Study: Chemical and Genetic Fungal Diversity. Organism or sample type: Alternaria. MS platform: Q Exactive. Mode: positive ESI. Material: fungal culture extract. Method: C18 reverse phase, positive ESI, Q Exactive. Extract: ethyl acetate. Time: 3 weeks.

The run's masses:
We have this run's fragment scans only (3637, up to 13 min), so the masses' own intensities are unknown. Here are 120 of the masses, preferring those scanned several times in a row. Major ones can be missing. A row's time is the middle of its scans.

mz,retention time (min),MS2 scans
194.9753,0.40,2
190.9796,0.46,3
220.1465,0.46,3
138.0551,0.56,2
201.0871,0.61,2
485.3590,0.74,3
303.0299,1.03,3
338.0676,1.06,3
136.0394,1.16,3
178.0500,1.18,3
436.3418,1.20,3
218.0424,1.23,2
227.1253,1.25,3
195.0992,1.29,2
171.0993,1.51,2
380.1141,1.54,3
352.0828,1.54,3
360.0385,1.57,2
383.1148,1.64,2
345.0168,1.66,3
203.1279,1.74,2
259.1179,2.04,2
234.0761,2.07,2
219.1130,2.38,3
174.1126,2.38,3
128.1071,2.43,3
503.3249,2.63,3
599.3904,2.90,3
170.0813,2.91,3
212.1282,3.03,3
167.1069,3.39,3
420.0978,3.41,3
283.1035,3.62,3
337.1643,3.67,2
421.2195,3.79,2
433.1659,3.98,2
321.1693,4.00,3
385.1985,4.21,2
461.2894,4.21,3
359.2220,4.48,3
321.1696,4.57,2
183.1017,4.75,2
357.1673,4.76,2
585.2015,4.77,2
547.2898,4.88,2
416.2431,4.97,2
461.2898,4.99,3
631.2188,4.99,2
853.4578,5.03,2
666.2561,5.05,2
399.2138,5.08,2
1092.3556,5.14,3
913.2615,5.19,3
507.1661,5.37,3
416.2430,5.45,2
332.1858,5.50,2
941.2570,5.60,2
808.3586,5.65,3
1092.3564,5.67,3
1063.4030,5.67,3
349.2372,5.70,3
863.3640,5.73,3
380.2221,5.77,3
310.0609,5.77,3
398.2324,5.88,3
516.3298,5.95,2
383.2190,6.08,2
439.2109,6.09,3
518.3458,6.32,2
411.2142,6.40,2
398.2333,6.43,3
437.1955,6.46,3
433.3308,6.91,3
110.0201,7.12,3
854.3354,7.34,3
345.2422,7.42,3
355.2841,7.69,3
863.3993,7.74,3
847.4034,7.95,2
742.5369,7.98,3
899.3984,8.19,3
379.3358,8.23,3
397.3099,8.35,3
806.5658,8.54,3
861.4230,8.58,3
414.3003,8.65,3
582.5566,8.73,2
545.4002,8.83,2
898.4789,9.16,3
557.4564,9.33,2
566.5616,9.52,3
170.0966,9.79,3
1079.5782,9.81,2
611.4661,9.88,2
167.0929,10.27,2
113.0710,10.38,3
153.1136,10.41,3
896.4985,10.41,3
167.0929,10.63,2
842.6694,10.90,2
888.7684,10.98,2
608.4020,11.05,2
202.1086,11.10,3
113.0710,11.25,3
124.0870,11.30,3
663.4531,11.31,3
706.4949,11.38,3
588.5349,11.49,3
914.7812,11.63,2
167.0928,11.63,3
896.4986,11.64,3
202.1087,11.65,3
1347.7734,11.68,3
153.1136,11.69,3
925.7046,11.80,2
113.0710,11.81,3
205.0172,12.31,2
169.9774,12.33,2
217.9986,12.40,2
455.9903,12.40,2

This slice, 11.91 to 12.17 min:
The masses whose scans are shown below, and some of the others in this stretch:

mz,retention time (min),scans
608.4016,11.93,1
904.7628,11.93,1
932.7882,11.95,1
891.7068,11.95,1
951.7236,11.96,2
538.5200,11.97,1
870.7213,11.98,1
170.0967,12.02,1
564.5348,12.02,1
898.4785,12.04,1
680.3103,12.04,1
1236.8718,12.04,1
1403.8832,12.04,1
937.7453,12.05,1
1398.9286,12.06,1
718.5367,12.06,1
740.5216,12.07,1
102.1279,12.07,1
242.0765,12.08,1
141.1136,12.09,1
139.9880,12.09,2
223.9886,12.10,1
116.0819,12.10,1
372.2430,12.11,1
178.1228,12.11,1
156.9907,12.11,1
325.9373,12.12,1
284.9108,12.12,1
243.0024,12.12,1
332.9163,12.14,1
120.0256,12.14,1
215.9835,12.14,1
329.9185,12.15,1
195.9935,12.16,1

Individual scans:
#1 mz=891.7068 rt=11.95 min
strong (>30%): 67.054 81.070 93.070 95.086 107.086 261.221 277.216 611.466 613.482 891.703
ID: Tentative composition C55H96NaO7+. Another ion of the same compound would help confirm this. (p = 0.70)

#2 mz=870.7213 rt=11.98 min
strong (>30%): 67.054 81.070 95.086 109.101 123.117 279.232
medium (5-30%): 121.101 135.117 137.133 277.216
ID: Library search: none. Formula: undetermined. Low-mass fragments fit 123.117 C9H15+, 109.101 C8H13+, 95.086 C7H11+, 81.070 C6H9+, 67.054 C5H7+.

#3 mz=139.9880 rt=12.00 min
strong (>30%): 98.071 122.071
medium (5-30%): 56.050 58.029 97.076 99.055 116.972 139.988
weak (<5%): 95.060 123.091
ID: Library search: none. Formula: undetermined.

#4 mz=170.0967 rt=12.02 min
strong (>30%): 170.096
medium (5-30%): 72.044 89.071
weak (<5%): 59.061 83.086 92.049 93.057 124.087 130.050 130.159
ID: The ion is C12H12N+.

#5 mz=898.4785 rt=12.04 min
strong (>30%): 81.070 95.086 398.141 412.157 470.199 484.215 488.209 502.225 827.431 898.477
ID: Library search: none. Formula: undetermined. Low-mass fragments fit 95.086 C7H11+, 81.070 C6H9+.

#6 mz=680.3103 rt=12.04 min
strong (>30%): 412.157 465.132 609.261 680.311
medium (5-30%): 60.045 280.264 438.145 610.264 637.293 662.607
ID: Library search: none. Formula: undetermined. Low-mass fragments fit 60.045 C2H6NO+.

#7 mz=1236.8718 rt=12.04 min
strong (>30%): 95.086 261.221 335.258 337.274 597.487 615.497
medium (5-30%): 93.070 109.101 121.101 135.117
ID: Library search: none. Formula: undetermined. Low-mass fragments fit 135.117 C10H15+, 121.101 C9H13+, 109.101 C8H13+, 95.086 C7H11+, 93.070 C7H9+.

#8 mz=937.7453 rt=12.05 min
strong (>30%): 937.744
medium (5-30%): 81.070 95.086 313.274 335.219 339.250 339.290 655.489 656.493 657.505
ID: Assigned ions: 657.505 C39H70NaO6+, 655.489 C39H68NaO6+, 335.219 C18H32NaO4+, 95.086 C7H11+. Tentative composition C57H102NaO8+.

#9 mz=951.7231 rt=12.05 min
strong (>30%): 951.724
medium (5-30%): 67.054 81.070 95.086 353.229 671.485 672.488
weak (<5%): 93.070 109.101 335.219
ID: Assigned ions: 671.485 C39H68NaO7+, 353.229 C18H34NaO5+. Tentative composition C57H100NaO9+.

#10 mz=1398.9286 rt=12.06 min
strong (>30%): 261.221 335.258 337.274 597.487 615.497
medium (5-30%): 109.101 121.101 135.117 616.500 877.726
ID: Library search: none. Formula: undetermined. Low-mass fragments fit 135.117 C10H15+, 121.101 C9H13+, 109.101 C8H13+.

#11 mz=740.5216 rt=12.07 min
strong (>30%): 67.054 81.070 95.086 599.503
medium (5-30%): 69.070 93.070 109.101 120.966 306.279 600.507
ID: Probably PE 34:1, C39H76NO8P, as [M+Na]+. Another ion of the same compound would help confirm this. (p = 0.77)

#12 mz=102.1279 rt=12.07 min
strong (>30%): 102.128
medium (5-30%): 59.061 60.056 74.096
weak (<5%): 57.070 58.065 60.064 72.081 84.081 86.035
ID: Peaks explained: 74.096 C4H12N+, 58.065 C3H8N+, 57.070 C4H9+. The ion is C6H16N+. (p = 1.00)

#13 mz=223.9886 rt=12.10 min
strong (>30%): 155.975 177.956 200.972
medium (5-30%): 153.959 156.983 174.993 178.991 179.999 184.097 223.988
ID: Likely inorganic or metal-containing ion. (p = 0.80)

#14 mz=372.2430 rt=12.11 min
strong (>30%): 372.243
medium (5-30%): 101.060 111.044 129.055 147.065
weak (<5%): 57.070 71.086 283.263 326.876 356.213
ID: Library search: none. Formula: undetermined. Low-mass fragments fit 147.065 C6H11O4+, 129.055 C6H9O3+, 111.044 C6H7O2+, 101.060 C5H9O2+, 71.086 C5H11+.

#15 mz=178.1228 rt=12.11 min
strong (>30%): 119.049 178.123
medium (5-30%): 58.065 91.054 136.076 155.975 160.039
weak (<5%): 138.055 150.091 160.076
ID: Assigned product ions: 150.091 C9H12NO+, 136.076 C8H10NO+, 119.049 C8H7O+, 91.054 C7H7+, 58.065 C3H8N+. C11H16NO+; most likely C11H15NO as [M+H]+. No structure assigned. (p = 0.84)

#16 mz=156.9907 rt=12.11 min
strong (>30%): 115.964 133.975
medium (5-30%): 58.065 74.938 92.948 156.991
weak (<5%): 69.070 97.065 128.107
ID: Likely inorganic or metal-containing ion. (p = 0.80)

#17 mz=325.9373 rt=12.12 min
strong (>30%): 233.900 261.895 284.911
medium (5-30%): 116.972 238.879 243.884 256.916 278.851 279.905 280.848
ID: Likely inorganic or metal-containing ion. (p = 0.80)

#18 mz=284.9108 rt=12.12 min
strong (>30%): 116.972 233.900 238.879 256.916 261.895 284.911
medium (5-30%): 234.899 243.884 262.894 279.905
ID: Likely inorganic or metal-containing ion. (p = 0.80)

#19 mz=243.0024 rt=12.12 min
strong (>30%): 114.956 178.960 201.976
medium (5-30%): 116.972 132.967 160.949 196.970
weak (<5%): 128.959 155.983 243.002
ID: Likely inorganic or metal-containing ion. (p = 0.80)

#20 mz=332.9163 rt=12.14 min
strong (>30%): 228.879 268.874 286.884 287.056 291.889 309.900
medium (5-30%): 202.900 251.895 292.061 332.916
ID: Likely inorganic or metal-containing ion. (p = 0.80)

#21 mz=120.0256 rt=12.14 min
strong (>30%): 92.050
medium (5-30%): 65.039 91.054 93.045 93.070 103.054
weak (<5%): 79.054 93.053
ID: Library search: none. Formula: undetermined.

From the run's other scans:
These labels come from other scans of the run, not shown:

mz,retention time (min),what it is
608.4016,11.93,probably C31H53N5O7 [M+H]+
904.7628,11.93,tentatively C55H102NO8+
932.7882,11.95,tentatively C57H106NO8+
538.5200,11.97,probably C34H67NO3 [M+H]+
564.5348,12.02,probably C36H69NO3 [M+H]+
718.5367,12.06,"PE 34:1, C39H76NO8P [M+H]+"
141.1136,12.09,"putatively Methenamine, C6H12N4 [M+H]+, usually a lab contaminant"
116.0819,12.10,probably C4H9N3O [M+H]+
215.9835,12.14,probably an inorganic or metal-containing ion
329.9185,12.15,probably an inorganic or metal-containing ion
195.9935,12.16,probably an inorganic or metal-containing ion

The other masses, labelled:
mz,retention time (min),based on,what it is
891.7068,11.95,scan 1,tentatively C55H96NaO7+
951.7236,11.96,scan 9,tentatively C57H100NaO9+
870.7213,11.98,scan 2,unassigned
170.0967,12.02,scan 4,probably C12H12N+
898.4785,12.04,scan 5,unassigned
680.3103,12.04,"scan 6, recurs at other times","unassigned (perhaps background, or a peak's tail)"
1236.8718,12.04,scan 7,unassigned
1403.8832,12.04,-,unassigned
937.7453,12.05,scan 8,tentatively C57H102NaO8+
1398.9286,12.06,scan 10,unassigned
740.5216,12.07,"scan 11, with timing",probably [M+Na]+ of the molecule that gives 718.5367 (PE 34:1)
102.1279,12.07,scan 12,C6H16N+
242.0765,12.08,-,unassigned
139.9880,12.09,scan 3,unassigned
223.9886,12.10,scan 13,probably an inorganic or metal-containing ion
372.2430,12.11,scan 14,unassigned
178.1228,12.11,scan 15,probably C11H15NO [M+H]+
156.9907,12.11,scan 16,probably an inorganic or metal-containing ion
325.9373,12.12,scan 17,probably an inorganic or metal-containing ion
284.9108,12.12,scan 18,probably an inorganic or metal-containing ion
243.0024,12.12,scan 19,probably an inorganic or metal-containing ion
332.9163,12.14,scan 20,probably an inorganic or metal-containing ion
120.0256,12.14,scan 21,unassigned

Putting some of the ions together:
- At 12.06 min, 2 masses probably come from one molecule, PE 34:1 (C39H76NO8P): 718.5367 [M+H]+ and 740.5216 [M+Na]+.